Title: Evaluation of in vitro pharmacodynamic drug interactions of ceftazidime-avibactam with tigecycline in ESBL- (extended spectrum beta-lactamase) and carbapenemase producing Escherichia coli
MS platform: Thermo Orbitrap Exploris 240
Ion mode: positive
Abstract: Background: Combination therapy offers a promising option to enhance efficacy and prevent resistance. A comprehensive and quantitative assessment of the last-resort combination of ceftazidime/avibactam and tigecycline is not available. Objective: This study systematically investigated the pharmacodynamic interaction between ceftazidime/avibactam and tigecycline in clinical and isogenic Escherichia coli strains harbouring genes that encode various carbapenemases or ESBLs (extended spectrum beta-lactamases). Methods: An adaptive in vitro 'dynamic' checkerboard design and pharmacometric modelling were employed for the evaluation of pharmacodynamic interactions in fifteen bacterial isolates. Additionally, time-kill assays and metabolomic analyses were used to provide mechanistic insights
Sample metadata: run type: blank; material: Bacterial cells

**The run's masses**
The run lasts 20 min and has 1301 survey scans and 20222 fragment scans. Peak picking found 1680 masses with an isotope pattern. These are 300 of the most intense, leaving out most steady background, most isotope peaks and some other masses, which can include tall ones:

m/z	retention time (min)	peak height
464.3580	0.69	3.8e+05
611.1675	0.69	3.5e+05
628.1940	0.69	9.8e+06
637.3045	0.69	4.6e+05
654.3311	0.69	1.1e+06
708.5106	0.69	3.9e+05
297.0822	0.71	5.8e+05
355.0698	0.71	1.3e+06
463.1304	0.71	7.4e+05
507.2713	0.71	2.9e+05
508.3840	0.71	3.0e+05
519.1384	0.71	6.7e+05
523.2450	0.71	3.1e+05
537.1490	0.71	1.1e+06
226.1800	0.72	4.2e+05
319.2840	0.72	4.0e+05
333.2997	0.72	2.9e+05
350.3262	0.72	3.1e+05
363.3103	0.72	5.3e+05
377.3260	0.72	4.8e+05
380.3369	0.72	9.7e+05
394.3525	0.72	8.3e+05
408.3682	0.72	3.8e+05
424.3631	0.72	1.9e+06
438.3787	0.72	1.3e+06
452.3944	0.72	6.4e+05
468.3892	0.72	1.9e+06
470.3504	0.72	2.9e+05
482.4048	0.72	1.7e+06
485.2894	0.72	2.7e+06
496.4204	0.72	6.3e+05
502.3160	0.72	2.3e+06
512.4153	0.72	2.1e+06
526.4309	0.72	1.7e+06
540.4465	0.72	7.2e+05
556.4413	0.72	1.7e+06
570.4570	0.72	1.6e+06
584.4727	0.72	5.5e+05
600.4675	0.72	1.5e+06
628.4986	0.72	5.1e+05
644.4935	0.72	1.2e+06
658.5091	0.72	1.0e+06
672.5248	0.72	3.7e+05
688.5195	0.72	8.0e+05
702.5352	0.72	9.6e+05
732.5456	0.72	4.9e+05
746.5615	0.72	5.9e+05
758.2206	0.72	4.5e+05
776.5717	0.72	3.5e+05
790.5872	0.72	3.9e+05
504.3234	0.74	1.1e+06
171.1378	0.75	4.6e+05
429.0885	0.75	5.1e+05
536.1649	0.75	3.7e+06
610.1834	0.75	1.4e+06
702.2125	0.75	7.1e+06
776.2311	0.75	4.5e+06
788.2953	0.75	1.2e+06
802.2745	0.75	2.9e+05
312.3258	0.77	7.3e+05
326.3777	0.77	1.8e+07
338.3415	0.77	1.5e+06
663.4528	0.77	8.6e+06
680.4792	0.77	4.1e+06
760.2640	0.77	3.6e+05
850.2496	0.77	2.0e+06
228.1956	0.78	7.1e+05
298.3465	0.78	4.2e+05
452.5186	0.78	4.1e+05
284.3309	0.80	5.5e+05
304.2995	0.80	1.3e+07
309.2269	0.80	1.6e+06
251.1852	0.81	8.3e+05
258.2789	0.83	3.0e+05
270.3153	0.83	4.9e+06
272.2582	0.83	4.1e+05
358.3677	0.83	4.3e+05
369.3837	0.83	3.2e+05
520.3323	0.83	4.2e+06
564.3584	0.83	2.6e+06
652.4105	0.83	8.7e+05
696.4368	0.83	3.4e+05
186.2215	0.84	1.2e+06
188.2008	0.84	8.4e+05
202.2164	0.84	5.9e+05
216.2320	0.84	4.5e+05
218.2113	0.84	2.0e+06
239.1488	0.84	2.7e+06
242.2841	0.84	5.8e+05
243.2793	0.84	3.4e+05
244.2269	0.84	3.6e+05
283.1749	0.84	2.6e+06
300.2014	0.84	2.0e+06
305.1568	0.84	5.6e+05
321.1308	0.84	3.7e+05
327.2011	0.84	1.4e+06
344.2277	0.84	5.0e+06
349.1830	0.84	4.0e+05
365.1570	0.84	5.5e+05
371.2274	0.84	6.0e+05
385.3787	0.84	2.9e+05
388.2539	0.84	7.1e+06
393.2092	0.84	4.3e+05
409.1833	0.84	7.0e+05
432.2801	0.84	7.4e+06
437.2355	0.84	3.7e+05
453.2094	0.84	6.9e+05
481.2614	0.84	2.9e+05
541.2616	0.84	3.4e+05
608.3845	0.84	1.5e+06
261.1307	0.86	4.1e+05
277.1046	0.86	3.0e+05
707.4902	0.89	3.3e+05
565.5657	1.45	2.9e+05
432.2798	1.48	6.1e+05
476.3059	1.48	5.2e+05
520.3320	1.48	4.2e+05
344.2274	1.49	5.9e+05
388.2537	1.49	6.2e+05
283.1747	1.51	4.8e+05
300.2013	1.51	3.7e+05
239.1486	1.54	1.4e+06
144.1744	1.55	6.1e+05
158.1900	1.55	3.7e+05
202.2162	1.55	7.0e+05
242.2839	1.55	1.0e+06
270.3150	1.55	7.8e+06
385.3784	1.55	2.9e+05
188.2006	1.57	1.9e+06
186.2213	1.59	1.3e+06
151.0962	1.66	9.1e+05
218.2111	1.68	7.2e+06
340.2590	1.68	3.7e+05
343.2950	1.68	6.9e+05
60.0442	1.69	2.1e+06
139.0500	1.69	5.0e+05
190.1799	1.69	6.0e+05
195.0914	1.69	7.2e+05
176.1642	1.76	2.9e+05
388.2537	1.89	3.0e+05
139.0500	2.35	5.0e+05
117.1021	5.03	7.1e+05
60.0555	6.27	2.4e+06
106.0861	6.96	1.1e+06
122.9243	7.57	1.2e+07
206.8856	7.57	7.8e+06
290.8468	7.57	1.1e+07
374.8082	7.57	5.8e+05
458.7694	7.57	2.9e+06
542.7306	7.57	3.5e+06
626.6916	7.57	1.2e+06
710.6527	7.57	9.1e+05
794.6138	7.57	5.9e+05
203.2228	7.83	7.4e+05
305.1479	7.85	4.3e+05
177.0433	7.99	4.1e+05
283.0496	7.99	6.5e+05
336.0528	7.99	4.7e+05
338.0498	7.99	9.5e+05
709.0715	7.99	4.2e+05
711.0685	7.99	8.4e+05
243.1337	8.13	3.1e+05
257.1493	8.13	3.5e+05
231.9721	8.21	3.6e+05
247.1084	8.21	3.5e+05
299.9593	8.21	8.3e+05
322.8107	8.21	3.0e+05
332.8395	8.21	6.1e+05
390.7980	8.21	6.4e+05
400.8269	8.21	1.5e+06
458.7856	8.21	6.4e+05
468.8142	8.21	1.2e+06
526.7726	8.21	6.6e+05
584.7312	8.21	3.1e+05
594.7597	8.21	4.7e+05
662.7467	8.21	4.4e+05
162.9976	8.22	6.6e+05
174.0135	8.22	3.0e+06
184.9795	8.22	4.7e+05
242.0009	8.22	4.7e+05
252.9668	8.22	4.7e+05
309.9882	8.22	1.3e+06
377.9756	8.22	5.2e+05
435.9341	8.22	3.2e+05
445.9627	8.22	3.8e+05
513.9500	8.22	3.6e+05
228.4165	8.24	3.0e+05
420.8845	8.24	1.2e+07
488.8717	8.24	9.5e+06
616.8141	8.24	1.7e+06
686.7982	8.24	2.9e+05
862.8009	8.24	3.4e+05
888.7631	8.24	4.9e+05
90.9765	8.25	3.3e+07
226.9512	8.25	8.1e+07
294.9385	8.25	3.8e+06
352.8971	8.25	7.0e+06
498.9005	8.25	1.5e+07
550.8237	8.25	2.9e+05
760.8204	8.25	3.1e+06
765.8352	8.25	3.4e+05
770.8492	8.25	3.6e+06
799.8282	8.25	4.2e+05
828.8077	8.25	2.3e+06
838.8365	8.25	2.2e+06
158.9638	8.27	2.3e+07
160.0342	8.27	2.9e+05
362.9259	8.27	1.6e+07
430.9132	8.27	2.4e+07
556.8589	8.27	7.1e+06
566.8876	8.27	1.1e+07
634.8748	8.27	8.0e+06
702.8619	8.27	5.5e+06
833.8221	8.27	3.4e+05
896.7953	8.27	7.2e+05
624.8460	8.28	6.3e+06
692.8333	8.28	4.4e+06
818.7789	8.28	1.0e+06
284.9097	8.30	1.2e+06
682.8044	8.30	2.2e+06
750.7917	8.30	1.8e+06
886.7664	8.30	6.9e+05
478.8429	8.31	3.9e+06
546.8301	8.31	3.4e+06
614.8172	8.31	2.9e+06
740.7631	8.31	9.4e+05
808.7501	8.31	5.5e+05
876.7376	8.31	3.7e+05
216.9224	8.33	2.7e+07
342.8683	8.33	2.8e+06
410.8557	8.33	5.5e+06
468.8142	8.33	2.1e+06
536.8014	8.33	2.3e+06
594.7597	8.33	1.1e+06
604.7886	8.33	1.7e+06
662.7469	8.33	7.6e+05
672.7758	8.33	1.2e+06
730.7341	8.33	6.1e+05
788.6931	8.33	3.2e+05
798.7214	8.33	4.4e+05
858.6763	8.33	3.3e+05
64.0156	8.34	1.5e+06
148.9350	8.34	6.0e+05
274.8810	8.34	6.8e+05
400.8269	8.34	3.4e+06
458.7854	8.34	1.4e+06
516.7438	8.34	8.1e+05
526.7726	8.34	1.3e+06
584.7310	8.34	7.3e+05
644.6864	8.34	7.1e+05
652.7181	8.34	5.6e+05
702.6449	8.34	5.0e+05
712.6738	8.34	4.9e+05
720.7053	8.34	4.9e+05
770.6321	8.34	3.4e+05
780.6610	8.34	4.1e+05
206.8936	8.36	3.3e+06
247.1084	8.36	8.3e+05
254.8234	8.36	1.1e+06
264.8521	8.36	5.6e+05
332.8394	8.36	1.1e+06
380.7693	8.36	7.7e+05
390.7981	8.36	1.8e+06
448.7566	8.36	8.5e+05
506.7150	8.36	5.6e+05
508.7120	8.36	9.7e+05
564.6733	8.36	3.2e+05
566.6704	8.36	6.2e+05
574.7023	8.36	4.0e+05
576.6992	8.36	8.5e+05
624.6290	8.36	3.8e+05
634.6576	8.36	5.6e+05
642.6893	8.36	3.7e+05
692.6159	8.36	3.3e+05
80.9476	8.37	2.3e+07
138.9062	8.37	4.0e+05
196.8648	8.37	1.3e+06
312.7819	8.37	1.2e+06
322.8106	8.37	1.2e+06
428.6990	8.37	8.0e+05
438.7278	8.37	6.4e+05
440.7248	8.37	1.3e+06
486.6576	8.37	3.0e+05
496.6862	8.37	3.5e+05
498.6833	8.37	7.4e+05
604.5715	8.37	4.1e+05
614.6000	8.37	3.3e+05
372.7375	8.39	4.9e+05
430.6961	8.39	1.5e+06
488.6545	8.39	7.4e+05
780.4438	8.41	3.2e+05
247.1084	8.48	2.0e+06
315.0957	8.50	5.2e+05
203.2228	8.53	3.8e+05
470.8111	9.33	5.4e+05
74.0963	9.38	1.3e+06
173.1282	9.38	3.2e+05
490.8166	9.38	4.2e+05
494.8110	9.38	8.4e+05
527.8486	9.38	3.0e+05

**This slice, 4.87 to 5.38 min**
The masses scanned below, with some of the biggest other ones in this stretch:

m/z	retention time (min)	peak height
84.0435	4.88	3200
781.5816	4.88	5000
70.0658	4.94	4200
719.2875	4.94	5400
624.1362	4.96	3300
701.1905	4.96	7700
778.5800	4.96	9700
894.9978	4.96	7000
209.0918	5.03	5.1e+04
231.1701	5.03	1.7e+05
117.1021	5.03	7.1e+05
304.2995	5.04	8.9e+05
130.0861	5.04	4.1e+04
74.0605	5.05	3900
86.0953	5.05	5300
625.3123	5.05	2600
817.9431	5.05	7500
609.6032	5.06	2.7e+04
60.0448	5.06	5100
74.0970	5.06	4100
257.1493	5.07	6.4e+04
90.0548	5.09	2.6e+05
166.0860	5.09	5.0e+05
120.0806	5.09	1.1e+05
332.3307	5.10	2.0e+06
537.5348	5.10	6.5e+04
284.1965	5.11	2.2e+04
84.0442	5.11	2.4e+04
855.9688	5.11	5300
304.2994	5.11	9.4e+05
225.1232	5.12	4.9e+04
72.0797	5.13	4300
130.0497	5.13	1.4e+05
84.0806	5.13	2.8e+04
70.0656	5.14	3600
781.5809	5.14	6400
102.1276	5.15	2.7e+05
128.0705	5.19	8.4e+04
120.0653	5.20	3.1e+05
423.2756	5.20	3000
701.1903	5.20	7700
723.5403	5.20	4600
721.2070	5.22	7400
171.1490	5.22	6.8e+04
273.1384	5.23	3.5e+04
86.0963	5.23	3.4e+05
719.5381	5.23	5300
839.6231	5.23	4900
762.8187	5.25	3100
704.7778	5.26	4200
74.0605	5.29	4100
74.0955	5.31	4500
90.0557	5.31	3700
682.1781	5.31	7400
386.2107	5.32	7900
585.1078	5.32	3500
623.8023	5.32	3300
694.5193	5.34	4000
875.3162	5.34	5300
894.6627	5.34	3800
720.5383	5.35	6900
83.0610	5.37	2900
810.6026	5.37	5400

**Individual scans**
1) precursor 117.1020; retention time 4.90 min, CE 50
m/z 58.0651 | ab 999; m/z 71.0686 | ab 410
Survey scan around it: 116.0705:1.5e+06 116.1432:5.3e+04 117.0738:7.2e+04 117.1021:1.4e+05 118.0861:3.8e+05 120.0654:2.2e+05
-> Ion C5H13N2O+, likely [M+H]+ of C5H12N2O; structure open. Confidence 0.78.
Annotated peaks:
- 58.0651 C3H8N+

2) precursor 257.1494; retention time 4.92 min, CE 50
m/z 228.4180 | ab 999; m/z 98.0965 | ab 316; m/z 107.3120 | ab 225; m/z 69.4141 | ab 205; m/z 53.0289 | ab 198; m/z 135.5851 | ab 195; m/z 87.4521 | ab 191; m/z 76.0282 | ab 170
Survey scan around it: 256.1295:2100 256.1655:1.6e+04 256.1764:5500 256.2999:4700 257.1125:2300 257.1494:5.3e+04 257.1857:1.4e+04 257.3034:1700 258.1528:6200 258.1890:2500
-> Best ion formula, uncertain: C12H21N2O4+. A better scan would help confirm this. Some main peaks are unassigned, so the spectrum may be mixed.

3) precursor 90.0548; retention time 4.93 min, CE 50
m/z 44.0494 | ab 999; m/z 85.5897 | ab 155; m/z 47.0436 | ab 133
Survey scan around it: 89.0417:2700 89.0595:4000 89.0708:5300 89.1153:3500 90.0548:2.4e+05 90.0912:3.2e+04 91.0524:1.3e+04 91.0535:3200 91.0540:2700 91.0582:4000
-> The ion is C3H8NO2+. Confidence 0.99.
Annotated peaks:
- 44.0494 C2H6N+

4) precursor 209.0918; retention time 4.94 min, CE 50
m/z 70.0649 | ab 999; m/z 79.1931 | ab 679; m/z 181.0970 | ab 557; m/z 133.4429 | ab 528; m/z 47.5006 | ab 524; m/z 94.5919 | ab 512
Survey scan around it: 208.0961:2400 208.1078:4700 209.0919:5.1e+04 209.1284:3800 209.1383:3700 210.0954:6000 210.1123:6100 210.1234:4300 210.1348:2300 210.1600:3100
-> The ion is C10H13N2O3+. A better scan would help confirm this. Some main peaks are unassigned, so the spectrum may be mixed.

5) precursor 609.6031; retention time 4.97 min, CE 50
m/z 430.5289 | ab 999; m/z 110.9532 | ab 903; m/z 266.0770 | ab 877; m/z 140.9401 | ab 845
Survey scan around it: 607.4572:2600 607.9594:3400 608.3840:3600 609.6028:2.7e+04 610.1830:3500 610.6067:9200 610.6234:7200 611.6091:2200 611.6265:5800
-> Reads as inorganic or metal-containing ion. Confidence 0.65.

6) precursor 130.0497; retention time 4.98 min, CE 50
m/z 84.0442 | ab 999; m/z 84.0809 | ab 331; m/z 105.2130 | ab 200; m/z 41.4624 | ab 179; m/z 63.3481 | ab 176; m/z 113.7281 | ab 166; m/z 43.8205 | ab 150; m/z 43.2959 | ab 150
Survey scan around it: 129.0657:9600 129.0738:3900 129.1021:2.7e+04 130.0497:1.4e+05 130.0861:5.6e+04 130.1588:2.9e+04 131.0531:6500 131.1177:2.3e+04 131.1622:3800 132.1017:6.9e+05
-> The ion is C5H8NO3+. Some main peaks are unassigned, so the spectrum may be mixed.

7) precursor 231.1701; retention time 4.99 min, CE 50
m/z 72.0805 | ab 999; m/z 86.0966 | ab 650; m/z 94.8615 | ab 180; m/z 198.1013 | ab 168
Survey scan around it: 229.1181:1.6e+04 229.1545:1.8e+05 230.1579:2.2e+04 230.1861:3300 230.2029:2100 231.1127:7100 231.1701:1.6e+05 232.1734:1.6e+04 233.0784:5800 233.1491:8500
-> Ion C11H23N2O3+, likely [M+H]+ of C11H22N2O3; structure open. Confidence 0.88. Class: Carboxylic acids and derivatives.
Annotated peaks:
- 72.0805 C4H10N+
- 86.0966 C5H12N+
Ranked candidates for C11H22N2O3 [M+H]+:
- Valylleucine, CC(C)CC(NC(=O)C(N)C(C)C)C(=O)O (0.18)
- Leucylvaline, CC(C)CC(N)C(=O)NC(C(=O)O)C(C)C (0.05)
- ValylIsoleucine, CCC(C)C(NC(=O)C(N)C(C)C)C(=O)O (0.04)
- not listed (0.73)

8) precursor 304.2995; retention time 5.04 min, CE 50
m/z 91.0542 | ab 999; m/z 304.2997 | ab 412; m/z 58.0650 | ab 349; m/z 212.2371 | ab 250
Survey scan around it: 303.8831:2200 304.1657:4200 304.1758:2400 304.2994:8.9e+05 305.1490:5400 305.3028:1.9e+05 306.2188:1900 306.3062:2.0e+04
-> [M]+ of C21H38N: Benzododecinium, CCCCCCCCCCCC[N+](C)(C)Cc1ccccc1, or an isomer much like it. Confidence 0.97. Class: Benzene and substituted derivatives.
Annotated peaks:
- 58.0650 C3H8N+
- 91.0542 C7H7+
- 212.2371 C14H30N+
- 304.2997 C21H38N+ (precursor)

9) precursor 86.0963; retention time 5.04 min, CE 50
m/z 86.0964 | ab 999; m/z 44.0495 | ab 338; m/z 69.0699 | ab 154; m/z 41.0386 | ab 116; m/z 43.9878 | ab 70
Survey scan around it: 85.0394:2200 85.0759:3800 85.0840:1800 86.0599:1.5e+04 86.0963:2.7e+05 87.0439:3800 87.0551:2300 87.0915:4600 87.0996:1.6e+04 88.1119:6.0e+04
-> The ion is C5H12N+. Possibly formed in the source. Confidence 1.00.
Annotated peaks:
- 41.0386 C3H5+
- 44.0495 C2H6N+
- 69.0699 C5H9+
- 86.0964 C5H12N+ (precursor)

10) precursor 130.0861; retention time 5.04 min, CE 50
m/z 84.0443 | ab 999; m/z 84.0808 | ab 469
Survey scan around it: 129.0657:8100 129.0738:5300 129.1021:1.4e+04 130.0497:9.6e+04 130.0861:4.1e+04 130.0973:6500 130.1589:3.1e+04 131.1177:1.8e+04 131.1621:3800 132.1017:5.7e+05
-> Ion C6H12NO2+, likely [M+H]+ of C6H11NO2; structure open. Confidence 0.94. Class: Carboxylic acids and derivatives.
Annotated peaks:
- 84.0443 C4H6NO+
- 84.0808 C5H10N+
Ranked candidates for C6H11NO2 [M+H]+:
- Pipecolic acid, O=C(O)C1CCCCN1 (0.13)
- not listed (0.87)

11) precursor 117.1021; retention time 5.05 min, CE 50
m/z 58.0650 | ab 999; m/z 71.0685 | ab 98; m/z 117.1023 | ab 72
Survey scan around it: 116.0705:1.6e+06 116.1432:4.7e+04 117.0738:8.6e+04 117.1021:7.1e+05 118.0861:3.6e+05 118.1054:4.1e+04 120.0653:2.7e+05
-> The ion is C5H13N2O+. Confidence 0.99.
Annotated peaks:
- 58.0650 C3H8N+
- 117.1023 C5H13N2O+ (precursor)
Ranked candidates for C5H12N2O [M+H]+:
- 1-amino-3-(dimethylamino)propan-2-one, CN(C)CC(=O)CN (0.05)
- 2-(dimethylamino)-N-methylacetamide, CNC(=O)CN(C)C (0.05)
- not listed (0.90)

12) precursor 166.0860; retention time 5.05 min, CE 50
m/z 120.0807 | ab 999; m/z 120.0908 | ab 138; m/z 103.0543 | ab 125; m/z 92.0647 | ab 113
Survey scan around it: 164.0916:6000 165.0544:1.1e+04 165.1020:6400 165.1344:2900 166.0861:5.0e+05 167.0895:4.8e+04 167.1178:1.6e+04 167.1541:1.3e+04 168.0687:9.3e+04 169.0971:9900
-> Ion C9H12NO2+, likely [M+H]+ of C9H11NO2; structure open. Confidence 0.94.
Annotated peaks:
- 103.0543 C8H7+
- 120.0807 C8H10N+
Ranked candidates for C9H11NO2 [M+H]+:
- Phenylalanine, NC(Cc1ccccc1)C(=O)O (0.26)
- not listed (0.74)

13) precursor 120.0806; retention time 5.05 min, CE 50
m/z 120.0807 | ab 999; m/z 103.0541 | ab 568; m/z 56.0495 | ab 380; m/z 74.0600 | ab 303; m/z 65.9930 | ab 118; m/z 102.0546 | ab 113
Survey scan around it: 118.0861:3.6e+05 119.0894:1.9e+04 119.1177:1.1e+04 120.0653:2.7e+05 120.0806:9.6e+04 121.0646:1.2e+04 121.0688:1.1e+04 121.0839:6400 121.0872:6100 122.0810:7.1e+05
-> The ion is C8H10N+. Confidence 0.95.
Annotated peaks:
- 56.0495 C3H6N+
- 103.0541 C8H7+
- 120.0807 C8H10N+ (precursor)

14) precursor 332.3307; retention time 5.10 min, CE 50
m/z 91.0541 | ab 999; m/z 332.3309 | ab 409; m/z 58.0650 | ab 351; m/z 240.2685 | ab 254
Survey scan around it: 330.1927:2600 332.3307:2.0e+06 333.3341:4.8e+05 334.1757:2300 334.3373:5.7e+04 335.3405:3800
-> [M]+ of C23H42N: Benzyl-dimethyl-tetradecylammonium, CCCCCCCCCCCCCC[N+](C)(C)Cc1ccccc1, or an isomer much like it. Confidence 0.97. Class: Benzene and substituted derivatives.
Annotated peaks:
- 58.0650 C3H8N+
- 91.0541 C7H7+
- 240.2685 C16H34N+
- 332.3309 C23H42N+ (precursor)

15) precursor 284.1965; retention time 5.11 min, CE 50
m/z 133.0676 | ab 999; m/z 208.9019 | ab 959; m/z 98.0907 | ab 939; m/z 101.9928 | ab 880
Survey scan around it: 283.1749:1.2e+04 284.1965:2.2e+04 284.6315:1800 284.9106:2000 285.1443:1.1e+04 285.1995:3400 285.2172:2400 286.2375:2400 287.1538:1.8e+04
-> Best ion formula, uncertain: C14H26N3O3+. Another ion of the same compound would help confirm this. Some main peaks are unassigned, so the spectrum may be mixed.

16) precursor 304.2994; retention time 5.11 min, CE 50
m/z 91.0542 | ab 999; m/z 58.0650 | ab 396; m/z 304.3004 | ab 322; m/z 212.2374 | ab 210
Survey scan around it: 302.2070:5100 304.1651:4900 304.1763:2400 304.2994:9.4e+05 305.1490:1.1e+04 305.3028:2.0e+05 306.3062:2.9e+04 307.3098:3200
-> [M]+ of C21H38N: Benzododecinium, CCCCCCCCCCCC[N+](C)(C)Cc1ccccc1, or an isomer much like it. Confidence 0.97. Class: Benzene and substituted derivatives.
Annotated peaks:
- 58.0650 C3H8N+
- 91.0542 C7H7+
- 212.2374 C14H30N+
- 304.3004 C21H38N+ (precursor)

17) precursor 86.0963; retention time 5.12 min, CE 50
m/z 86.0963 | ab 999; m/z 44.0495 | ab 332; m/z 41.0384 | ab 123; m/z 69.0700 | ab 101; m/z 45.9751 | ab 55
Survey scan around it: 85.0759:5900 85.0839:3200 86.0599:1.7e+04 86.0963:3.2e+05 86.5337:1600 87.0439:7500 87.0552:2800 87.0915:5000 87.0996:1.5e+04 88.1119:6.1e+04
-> The ion is C5H12N+. Possibly formed in the source. Confidence 1.00.
Annotated peaks:
- 41.0384 C3H5+
- 44.0495 C2H6N+
- 69.0700 C5H9+
- 86.0963 C5H12N+ (precursor)

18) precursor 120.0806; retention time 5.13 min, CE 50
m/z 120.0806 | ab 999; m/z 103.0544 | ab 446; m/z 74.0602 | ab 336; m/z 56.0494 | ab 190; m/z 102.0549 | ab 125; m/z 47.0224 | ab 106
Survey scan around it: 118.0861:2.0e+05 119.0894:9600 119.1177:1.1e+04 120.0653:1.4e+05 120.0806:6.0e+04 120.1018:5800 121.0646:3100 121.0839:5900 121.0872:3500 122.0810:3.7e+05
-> The ion is C8H10N+. Confidence 0.96.
Annotated peaks:
- 56.0494 C3H6N+
- 103.0544 C8H7+
- 120.0806 C8H10N+ (precursor)

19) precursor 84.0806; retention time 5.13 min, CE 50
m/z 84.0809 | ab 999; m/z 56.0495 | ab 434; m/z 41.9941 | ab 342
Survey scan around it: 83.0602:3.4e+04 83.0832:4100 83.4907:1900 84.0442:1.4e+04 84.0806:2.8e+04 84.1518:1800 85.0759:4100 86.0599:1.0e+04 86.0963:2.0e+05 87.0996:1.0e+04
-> The ion is C5H10N+. Confidence 1.00.
Annotated peaks:
- 56.0495 C3H6N+
- 84.0809 C5H10N+ (precursor)

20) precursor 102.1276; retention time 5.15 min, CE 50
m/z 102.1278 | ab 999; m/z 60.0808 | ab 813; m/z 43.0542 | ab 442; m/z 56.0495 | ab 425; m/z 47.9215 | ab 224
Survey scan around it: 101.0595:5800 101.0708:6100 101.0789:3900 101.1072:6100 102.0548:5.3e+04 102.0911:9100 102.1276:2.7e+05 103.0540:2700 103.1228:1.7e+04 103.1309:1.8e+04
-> The ion is C6H16N+. Confidence 1.00. Class: Organonitrogen compounds.
Annotated peaks:
- 43.0542 C3H7+
- 60.0808 C3H10N+
- 102.1278 C6H16N+ (precursor)

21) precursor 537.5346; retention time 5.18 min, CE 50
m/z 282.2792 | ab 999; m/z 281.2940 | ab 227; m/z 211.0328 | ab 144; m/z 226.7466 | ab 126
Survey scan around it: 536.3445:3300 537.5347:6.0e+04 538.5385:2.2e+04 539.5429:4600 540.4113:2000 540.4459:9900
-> The ion is C34H69N2O2+. Confidence 0.98.
Annotated peaks:
- 282.2792 C18H36NO+
Ranked candidates for C34H68N2O2 [M+H]+:
- N-[2-(hexadecanoylamino)ethyl]hexadecanamide, CCCCCCCCCCCCCCCC(=O)NCCNC(=O)CCCCCCCCCCCCCCC (0.26)
- 2-hexyl-N-[2-(2-hexyldecanoylamino)ethyl]decanamide, CCCCCCCCC(CCCCCC)C(=O)NCCNC(=O)C(CCCCCC)CCCCCCCC (0.05)
- not listed (0.69)

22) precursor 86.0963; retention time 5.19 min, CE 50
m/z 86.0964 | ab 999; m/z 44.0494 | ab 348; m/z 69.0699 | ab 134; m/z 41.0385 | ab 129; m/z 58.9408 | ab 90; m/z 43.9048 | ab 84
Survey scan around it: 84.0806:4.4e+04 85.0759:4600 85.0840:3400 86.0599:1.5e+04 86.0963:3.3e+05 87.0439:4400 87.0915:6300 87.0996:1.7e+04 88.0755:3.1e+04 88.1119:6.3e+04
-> The ion is C5H12N+. Possibly formed in the source. Confidence 1.00.
Annotated peaks:
- 41.0385 C3H5+
- 44.0494 C2H6N+
- 69.0699 C5H9+
- 86.0964 C5H12N+ (precursor)

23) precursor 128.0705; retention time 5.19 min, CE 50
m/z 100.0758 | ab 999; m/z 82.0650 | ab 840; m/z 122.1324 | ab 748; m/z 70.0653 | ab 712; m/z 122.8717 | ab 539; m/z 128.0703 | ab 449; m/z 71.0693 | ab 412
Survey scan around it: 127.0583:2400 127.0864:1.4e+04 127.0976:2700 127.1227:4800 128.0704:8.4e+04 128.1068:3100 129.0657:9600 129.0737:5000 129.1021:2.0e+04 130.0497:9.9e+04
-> The ion is C6H10NO2+. Confidence 0.97.
Annotated peaks:
- 70.0653 C4H8N+
- 82.0650 C5H8N+
- 100.0758 C5H10NO+
- 128.0703 C6H10NO2+ (precursor)

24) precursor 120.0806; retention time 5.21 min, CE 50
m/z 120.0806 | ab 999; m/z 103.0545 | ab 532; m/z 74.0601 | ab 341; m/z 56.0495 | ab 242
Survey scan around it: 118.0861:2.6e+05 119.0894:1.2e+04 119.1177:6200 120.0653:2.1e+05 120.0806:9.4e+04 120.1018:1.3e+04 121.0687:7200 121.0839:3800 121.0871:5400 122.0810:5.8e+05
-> The ion is C8H10N+. Confidence 0.98.
Annotated peaks:
- 56.0495 C3H6N+
- 103.0545 C8H7+
- 120.0806 C8H10N+ (precursor)

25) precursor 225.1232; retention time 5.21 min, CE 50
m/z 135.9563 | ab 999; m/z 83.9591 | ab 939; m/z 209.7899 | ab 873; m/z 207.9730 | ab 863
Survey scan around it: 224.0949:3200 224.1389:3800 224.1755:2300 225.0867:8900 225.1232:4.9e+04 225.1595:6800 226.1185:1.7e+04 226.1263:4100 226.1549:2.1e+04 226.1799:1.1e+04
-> The ion is C11H17N2O3+. A better scan would help confirm this. Some main peaks are unassigned, so the spectrum may be mixed.

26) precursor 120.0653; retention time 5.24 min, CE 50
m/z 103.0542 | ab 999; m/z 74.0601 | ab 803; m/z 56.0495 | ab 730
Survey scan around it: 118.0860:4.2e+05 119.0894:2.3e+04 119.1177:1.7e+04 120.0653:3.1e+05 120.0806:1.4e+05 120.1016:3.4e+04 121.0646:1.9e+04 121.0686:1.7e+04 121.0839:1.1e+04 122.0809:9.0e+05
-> Ion C4H10NO3+, likely [M+H]+ of C4H9NO3; structure open. Confidence 0.99. Class: Carboxylic acids and derivatives.
Annotated peaks:
- 56.0495 C3H6N+
- 74.0601 C3H8NO+
Ranked candidates for C4H9NO3 [M+H]+:
- threonine, CC(O)C(N)C(=O)O (0.33)
- Homoserine, NC(CCO)C(=O)O (0.06)
- not listed (0.61)

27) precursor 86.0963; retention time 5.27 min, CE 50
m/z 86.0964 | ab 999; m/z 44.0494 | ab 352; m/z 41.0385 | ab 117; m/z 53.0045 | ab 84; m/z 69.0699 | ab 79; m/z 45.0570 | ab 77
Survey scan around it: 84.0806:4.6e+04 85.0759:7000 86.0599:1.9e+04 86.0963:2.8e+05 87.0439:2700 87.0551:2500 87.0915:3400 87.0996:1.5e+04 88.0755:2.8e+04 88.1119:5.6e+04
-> The ion is C5H12N+. Possibly formed in the source. Confidence 1.00.
Annotated peaks:
- 41.0385 C3H5+
- 44.0494 C2H6N+
- 69.0699 C5H9+
- 86.0964 C5H12N+ (precursor)

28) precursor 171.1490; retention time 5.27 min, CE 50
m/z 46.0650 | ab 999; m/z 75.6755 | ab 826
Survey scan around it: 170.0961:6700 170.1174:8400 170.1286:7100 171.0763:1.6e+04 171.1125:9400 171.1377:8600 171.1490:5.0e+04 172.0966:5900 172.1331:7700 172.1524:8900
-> The ion is C9H19N2O+. A better scan would help confirm this. Confidence 0.94.
Annotated peaks:
- 46.0650 C2H8N+
Ranked candidates for C9H18N2O [M+H]+:
- CC(C)C(N)C(=O)N1CCCC1 (0.12)
- not listed (0.88)

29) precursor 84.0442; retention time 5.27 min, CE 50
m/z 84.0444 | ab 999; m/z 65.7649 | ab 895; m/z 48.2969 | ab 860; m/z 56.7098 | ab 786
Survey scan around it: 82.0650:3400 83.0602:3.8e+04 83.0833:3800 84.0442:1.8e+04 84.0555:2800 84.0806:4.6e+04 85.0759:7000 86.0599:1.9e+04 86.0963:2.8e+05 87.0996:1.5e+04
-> The ion is C4H6NO+. A better scan would help confirm this. The spectrum may be mixed.

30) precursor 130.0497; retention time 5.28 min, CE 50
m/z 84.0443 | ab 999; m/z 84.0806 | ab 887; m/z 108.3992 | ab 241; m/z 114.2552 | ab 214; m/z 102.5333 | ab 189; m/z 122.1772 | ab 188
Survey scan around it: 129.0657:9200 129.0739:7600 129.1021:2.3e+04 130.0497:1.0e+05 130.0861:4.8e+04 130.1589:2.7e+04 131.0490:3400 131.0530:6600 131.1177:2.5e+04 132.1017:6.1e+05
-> The ion is C5H8NO3+. Some main peaks are unassigned, so the spectrum may be mixed.

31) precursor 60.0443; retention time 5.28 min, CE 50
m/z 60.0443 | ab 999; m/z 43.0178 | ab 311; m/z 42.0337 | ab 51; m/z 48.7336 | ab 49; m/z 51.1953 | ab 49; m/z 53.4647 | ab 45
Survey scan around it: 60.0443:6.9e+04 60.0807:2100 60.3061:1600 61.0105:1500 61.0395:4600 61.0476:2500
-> Tentatively Acetamide, CC(N)=O or a related isomer (C2H5NO, [M+H]+). Confidence 0.52. Class: Carboximidic acids and derivatives.
Annotated peaks:
- 42.0337 C2H4N+
- 43.0178 C2H3O+
- 60.0443 C2H6NO+ (precursor)
Ranked candidates for C2H5NO [M+H]+:
- Acetamide, CC(N)=O (0.48)
- not listed (0.52)

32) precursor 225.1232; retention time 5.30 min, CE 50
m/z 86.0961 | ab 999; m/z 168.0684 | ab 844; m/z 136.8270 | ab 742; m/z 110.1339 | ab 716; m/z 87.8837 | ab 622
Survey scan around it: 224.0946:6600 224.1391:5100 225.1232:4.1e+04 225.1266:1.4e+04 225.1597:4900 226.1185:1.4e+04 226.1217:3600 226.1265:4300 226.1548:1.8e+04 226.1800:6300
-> The ion is C11H17N2O3+. A better scan would help confirm this. Some main peaks are unassigned, so the spectrum may be mixed.

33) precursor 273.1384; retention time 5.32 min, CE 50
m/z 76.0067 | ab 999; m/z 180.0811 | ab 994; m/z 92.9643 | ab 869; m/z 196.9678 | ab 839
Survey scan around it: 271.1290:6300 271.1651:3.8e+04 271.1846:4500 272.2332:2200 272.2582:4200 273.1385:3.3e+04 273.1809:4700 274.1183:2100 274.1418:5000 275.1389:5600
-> The ion is C19H17N2+. A better scan would help confirm this.

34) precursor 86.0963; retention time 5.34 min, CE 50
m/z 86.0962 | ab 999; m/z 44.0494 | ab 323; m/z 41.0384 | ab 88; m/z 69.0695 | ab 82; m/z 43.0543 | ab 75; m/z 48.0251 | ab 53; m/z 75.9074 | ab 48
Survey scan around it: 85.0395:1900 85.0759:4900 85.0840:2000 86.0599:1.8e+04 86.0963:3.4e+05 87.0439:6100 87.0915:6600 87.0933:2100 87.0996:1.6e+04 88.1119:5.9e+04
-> The ion is C5H12N+. Possibly formed in the source. Confidence 1.00.
Annotated peaks:
- 41.0384 C3H5+
- 43.0543 C3H7+
- 44.0494 C2H6N+
- 69.0695 C5H9+
- 86.0962 C5H12N+ (precursor)

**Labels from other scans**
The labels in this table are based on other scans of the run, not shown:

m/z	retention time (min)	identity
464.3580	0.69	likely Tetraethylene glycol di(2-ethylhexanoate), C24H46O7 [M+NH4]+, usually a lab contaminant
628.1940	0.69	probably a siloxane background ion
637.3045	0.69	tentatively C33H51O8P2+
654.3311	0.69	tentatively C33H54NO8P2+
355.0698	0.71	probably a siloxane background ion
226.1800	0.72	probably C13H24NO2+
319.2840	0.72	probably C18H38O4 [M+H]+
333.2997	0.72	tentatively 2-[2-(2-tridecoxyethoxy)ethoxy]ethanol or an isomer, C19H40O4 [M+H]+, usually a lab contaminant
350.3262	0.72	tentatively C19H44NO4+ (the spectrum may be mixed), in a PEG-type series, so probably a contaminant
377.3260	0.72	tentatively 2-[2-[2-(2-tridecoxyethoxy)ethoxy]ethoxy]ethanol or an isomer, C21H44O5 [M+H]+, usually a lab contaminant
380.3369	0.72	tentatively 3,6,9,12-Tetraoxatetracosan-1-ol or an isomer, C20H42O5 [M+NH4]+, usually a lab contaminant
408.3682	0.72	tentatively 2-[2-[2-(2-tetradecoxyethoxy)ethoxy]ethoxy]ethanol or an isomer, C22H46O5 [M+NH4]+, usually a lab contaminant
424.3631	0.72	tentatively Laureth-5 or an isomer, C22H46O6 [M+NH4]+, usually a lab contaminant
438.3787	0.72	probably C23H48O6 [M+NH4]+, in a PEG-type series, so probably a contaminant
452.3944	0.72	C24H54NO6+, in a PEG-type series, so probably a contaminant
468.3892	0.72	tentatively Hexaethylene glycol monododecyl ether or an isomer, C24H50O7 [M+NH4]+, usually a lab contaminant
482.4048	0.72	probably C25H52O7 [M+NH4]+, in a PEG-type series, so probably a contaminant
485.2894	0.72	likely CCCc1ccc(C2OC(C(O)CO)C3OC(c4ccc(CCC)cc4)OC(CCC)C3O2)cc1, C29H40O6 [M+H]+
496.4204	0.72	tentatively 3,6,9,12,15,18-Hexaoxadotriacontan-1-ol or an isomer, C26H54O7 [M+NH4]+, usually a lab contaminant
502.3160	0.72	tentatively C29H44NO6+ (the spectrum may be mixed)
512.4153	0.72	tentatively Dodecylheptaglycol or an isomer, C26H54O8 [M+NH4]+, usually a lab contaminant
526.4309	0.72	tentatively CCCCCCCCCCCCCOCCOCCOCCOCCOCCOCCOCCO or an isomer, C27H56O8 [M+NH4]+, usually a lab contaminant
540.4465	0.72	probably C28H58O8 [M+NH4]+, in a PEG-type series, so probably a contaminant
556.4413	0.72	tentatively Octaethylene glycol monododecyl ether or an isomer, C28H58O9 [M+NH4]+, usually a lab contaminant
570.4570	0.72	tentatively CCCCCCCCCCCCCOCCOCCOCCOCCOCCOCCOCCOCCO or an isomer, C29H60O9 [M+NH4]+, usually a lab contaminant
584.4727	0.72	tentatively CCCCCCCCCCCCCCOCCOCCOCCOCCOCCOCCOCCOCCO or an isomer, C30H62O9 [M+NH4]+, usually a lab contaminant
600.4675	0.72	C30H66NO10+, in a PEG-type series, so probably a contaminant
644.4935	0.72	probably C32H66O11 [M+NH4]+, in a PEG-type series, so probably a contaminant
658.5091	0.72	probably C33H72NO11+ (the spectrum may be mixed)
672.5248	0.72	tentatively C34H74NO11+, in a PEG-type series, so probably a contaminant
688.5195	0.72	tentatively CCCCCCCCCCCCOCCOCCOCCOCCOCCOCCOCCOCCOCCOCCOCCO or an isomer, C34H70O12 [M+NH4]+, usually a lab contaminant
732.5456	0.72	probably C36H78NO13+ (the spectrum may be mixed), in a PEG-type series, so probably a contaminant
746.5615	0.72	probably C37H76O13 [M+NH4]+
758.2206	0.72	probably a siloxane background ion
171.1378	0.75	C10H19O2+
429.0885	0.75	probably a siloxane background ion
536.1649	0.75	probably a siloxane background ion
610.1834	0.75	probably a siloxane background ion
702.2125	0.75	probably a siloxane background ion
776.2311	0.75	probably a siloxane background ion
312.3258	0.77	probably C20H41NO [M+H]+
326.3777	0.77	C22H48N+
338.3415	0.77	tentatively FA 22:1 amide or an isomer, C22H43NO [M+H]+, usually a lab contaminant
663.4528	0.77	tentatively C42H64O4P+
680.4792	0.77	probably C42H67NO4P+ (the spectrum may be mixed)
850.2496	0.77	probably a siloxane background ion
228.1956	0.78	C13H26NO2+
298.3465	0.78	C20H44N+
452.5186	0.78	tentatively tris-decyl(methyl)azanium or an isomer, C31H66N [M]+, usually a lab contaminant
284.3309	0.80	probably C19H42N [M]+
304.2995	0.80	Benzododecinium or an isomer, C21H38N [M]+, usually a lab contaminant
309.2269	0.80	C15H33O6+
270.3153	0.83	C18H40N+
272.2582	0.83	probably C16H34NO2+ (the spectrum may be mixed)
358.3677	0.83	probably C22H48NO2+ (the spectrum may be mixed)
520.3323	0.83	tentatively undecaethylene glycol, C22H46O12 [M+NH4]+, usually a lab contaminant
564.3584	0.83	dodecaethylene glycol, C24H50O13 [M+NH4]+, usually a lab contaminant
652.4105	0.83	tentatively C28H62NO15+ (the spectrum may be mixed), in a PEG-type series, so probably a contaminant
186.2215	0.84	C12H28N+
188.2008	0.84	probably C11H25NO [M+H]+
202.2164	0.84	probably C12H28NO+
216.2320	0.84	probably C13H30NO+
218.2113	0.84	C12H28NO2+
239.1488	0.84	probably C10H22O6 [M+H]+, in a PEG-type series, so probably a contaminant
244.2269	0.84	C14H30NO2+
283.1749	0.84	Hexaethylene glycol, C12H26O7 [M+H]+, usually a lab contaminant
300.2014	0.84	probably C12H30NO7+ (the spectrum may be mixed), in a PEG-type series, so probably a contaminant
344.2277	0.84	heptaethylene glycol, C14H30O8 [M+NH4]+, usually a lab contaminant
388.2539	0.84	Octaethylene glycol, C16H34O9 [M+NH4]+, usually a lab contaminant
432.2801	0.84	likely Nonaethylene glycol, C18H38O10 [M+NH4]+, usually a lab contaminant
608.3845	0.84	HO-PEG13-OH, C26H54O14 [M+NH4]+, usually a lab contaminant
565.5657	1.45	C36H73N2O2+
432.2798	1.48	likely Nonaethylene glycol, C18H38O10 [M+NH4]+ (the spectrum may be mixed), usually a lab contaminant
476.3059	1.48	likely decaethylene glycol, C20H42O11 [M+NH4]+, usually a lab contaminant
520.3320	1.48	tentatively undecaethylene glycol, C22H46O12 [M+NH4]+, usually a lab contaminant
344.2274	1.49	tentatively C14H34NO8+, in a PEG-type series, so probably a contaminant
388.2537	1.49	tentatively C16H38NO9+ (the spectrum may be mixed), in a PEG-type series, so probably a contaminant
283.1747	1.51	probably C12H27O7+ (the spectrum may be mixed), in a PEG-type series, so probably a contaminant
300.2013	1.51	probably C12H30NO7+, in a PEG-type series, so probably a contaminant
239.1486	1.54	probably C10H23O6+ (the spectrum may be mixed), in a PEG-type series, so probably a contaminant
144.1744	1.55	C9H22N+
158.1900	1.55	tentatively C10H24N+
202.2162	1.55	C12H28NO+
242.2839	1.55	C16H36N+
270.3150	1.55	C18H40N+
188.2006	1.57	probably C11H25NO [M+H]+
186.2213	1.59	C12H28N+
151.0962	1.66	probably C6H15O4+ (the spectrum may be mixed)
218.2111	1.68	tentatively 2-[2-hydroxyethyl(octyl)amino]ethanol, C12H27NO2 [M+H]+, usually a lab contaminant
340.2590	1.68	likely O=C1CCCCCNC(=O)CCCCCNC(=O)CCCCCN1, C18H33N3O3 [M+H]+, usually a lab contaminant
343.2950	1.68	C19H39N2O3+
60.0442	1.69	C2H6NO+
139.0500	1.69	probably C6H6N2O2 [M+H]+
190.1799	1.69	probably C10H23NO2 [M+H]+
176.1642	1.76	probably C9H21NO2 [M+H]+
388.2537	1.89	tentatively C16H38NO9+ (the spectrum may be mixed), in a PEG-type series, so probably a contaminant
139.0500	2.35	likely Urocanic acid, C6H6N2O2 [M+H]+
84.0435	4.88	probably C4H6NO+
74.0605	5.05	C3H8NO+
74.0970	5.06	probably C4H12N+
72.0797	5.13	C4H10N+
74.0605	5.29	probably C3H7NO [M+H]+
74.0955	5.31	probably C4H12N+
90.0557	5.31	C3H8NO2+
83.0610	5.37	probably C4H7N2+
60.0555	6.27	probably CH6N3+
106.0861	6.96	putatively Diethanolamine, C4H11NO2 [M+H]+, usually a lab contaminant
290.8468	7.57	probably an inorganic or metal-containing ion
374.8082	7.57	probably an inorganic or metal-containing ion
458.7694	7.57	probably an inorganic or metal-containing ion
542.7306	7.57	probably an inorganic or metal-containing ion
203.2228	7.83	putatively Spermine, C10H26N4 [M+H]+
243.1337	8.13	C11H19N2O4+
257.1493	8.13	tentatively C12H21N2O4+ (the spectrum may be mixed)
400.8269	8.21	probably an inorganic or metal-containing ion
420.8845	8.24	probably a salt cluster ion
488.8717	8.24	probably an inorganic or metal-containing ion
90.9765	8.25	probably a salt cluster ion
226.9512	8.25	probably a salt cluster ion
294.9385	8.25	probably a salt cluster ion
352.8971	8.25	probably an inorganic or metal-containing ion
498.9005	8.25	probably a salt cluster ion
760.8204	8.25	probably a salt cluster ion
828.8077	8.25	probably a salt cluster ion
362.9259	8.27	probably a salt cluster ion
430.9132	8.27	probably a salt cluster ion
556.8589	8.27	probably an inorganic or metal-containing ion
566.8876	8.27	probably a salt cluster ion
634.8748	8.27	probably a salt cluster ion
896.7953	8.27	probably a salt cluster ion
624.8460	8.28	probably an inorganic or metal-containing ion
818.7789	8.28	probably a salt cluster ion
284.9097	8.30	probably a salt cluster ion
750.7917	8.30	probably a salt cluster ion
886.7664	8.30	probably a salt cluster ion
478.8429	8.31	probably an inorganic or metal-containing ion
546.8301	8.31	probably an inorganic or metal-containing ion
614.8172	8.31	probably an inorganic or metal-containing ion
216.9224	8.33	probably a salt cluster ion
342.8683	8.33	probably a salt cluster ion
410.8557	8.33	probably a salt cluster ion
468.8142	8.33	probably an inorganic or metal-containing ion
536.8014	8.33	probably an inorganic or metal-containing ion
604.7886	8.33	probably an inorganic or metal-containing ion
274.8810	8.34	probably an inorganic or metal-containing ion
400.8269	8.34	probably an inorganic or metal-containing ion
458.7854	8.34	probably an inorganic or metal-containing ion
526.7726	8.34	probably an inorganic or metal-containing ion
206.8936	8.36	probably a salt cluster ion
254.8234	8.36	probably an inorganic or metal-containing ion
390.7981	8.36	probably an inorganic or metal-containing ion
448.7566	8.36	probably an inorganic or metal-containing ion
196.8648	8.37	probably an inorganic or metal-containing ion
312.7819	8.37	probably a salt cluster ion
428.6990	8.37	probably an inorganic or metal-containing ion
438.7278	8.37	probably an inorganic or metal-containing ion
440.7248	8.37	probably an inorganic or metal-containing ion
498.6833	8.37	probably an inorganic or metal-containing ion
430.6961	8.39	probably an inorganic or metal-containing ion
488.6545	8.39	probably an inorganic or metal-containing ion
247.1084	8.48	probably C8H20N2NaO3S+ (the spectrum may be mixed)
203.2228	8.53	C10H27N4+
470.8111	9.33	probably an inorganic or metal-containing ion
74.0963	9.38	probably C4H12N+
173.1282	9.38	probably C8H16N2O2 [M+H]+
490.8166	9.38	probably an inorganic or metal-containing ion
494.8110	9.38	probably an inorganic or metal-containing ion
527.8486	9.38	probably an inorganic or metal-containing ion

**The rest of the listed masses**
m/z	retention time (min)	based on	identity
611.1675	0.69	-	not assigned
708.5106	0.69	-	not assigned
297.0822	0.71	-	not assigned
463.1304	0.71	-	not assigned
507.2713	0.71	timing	probably [M+Na]+ of the molecule that gives 485.2894 (C29H40O6)
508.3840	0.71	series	likely an ethoxylated polymer, one of a series with steps of C2H4O
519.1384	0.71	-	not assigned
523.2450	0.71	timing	probably [M+K]+ of the molecule that gives 485.2894 (C29H40O6)
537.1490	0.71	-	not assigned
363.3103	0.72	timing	probably [M+H]+ of the molecule that gives 380.3369 (tentatively 3,6,9,12-Tetraoxatetracosan-1-ol or an isomer), usually a lab contaminant
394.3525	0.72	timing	probably [M+NH4]+ of the molecule that gives 377.3260 (C21H44O5), usually a lab contaminant
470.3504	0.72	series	likely an ethoxylated polymer, one of a series with steps of C2H4O
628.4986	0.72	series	likely an ethoxylated polymer, one of a series with steps of C2H4O
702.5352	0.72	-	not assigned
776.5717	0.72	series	likely an ethoxylated polymer, one of a series with steps of C2H4O
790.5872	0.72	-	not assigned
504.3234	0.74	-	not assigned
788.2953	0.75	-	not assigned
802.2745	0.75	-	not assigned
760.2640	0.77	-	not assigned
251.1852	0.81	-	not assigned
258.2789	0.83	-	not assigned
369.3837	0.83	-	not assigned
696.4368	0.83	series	likely an ethoxylated polymer, one of a series with steps of C2H4O
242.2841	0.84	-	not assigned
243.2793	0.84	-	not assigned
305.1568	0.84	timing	probably [M+Na]+ of the molecule that gives 283.1749 (Hexaethylene glycol), usually a lab contaminant
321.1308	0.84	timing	probably [M+K]+ of the molecule that gives 283.1749 (Hexaethylene glycol), usually a lab contaminant
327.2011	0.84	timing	probably [M+H]+ of the molecule that gives 344.2277 (heptaethylene glycol), usually a lab contaminant
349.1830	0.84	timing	probably [M+Na]+ of the molecule that gives 344.2277 (heptaethylene glycol), usually a lab contaminant
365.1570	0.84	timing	probably [M+K]+ of the molecule that gives 344.2277 (heptaethylene glycol), usually a lab contaminant
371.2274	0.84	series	likely an ethoxylated polymer, one of a series with steps of C2H4O
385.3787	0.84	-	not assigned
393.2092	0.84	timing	probably [M+Na]+ of the molecule that gives 388.2539 (Octaethylene glycol), usually a lab contaminant
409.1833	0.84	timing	probably [M+K]+ of the molecule that gives 388.2539 (Octaethylene glycol), usually a lab contaminant
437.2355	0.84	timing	probably [M+Na]+ of the molecule that gives 432.2801 (likely Nonaethylene glycol), usually a lab contaminant
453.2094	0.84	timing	probably [M+K]+ of the molecule that gives 432.2801 (likely Nonaethylene glycol), usually a lab contaminant
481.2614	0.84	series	likely an ethoxylated polymer, one of a series with steps of C2H4O
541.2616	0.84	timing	probably [M+K]+ of the molecule that gives 520.3323 (tentatively undecaethylene glycol), usually a lab contaminant
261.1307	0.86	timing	probably [M+Na]+ of the molecule that gives 239.1488 (C10H22O6), in a PEG-type series, so probably a contaminant
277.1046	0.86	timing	probably [M+K]+ of the molecule that gives 239.1488 (C10H22O6), in a PEG-type series, so probably a contaminant
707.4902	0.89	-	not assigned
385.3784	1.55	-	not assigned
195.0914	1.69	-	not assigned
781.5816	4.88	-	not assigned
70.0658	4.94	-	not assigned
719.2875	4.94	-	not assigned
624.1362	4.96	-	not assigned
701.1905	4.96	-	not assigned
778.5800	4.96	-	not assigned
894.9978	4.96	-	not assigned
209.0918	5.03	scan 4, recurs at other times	probably C10H13N2O3+ (the spectrum may be mixed) (perhaps background, or a peak's tail)
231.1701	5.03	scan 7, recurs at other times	probably C11H22N2O3 [M+H]+ (perhaps background, or a peak's tail)
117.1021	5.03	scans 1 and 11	probably C5H12N2O [M+H]+
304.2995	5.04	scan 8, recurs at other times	Benzododecinium or an isomer, C21H38N [M]+, usually a lab contaminant (perhaps background, or a peak's tail)
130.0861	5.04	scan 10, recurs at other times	probably C6H11NO2 [M+H]+ (perhaps background, or a peak's tail)
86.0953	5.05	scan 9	C5H12N+
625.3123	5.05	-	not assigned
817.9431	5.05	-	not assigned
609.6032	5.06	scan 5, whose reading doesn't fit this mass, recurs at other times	not assigned (perhaps background, or a peak's tail)
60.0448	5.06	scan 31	tentatively Acetamide or an isomer, C2H5NO [M+H]+
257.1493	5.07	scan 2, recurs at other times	tentatively C12H21N2O4+ (the spectrum may be mixed) (perhaps background, or a peak's tail)
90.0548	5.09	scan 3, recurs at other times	C3H8NO2+ (perhaps background, or a peak's tail)
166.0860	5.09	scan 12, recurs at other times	probably C9H11NO2 [M+H]+ (perhaps background, or a peak's tail)
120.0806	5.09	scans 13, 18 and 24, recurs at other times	C8H10N+ (perhaps background, or a peak's tail)
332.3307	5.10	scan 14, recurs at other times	Benzyl-dimethyl-tetradecylammonium or an isomer, C23H42N [M]+, usually a lab contaminant (perhaps background, or a peak's tail)
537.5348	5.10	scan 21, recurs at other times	C34H69N2O2+ (perhaps background, or a peak's tail)
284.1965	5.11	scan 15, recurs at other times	tentatively C14H26N3O3+ (the spectrum may be mixed) (perhaps background, or a peak's tail)
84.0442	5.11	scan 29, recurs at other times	probably C4H6NO+ (the spectrum may be mixed) (perhaps background, or a peak's tail)
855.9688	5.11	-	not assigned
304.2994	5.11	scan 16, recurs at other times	Benzododecinium or an isomer, C21H38N [M]+, usually a lab contaminant (perhaps background, or a peak's tail)
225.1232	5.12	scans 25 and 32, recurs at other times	probably C11H17N2O3+ (the spectrum may be mixed) (perhaps background, or a peak's tail)
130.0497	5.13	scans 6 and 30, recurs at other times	probably C5H8NO3+ (the spectrum may be mixed) (perhaps background, or a peak's tail)
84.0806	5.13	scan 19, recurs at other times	C5H10N+ (perhaps background, or a peak's tail)
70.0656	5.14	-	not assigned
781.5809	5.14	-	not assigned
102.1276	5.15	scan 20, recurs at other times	C6H16N+ (perhaps background, or a peak's tail)
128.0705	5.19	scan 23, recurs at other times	C6H10NO2+ (perhaps background, or a peak's tail)
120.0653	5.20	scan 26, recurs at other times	probably C4H9NO3 [M+H]+ (perhaps background, or a peak's tail)
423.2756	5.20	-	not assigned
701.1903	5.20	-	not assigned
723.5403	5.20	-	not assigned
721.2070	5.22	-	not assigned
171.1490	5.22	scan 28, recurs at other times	probably C9H19N2O+ (perhaps background, or a peak's tail)
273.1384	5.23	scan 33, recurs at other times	probably C19H17N2+ (perhaps background, or a peak's tail)
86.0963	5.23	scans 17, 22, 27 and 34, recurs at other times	C5H12N+ (perhaps background, or a peak's tail)
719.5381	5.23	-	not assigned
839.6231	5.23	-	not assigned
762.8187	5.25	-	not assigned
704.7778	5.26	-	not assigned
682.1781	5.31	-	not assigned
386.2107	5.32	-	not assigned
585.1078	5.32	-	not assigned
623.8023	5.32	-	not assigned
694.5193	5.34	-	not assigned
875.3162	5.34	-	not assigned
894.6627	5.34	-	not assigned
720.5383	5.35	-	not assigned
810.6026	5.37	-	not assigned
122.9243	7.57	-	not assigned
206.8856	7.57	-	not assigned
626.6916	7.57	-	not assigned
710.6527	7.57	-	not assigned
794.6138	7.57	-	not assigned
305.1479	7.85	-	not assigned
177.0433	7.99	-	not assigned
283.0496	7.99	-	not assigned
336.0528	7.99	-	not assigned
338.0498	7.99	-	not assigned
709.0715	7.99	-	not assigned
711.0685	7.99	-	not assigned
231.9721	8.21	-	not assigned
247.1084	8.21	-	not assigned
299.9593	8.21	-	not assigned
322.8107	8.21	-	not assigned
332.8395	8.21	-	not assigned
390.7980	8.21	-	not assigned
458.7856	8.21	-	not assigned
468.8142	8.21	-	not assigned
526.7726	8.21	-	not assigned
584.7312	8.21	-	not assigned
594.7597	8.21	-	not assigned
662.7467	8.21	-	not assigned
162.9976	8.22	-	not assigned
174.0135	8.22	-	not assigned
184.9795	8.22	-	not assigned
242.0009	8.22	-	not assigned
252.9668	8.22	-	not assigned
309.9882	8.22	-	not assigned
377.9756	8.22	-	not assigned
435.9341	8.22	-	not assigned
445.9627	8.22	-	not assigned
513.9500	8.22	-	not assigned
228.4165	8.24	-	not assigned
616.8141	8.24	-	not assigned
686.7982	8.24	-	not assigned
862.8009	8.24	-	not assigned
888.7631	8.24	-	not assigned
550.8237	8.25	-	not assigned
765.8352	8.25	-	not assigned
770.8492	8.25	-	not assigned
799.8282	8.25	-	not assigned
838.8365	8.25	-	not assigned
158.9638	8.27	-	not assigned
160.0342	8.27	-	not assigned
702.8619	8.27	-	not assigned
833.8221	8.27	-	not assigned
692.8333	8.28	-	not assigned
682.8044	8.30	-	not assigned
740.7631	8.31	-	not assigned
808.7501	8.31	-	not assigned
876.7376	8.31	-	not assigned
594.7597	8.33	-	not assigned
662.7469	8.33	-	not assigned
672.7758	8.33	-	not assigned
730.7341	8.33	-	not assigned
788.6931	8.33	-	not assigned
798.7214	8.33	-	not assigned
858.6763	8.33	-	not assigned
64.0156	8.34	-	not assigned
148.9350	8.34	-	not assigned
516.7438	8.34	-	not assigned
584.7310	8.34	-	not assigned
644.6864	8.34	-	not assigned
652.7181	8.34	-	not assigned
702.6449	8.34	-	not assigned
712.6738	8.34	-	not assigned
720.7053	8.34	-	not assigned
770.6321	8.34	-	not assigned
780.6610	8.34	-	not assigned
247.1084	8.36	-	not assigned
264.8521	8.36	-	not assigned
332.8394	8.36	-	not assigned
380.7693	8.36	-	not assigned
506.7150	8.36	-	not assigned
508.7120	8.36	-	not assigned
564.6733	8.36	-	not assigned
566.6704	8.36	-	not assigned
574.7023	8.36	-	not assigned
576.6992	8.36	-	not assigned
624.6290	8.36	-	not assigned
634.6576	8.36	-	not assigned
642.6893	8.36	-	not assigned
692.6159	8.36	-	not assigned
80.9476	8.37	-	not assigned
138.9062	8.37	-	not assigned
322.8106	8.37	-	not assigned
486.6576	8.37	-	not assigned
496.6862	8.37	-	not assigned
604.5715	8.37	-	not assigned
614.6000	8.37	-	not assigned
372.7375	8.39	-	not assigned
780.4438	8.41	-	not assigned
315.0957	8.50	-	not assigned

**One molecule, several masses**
- At 0.72 min, 3 masses probably come from one molecule, likely CCCc1ccc(C2OC(C(O)CO)C3OC(c4ccc(CCC)cc4)OC(CCC)C3O2)cc1 (C29H40O6): 485.2894 [M+H]+, 507.2713 [M+Na]+ and 523.2450 [M+K]+.
- At 0.72 min, 2 masses probably come from one molecule, tentatively 3,6,9,12-Tetraoxatetracosan-1-ol or an isomer (C20H42O5), usually a lab contaminant: 380.3369 [M+NH4]+ and 363.3103 [M+H]+.
- At 0.72 min, 2 masses probably come from one molecule, tentatively 2-[2-[2-(2-tridecoxyethoxy)ethoxy]ethoxy]ethanol or an isomer (C21H44O5), usually a lab contaminant: 377.3260 [M+H]+ and 394.3525 [M+NH4]+.
- At 0.83 min, 2 masses probably come from one molecule, tentatively undecaethylene glycol (C22H46O12), usually a lab contaminant: 520.3323 [M+NH4]+ and 541.2616 [M+K]+.
- At 0.84 min, 3 masses probably come from one molecule, likely Nonaethylene glycol (C18H38O10), usually a lab contaminant: 432.2801 [M+NH4]+, 437.2355 [M+Na]+ and 453.2094 [M+K]+.
- At 0.84 min, 3 masses probably come from one molecule, Octaethylene glycol (C16H34O9), usually a lab contaminant: 388.2539 [M+NH4]+, 393.2092 [M+Na]+ and 409.1833 [M+K]+.
- At 0.84 min, 4 masses probably come from one molecule, heptaethylene glycol (C14H30O8), usually a lab contaminant: 344.2277 [M+NH4]+, 327.2011 [M+H]+, 349.1830 [M+Na]+ and 365.1570 [M+K]+.
- At 0.84 min, 3 masses probably come from one molecule, Hexaethylene glycol (C12H26O7), usually a lab contaminant: 283.1749 [M+H]+, 305.1568 [M+Na]+ and 321.1308 [M+K]+.
- At 0.84 min, 3 masses probably come from one molecule, C10H22O6, in a PEG-type series, so probably a contaminant: 239.1488 [M+H]+, 261.1307 [M+Na]+ and 277.1046 [M+K]+.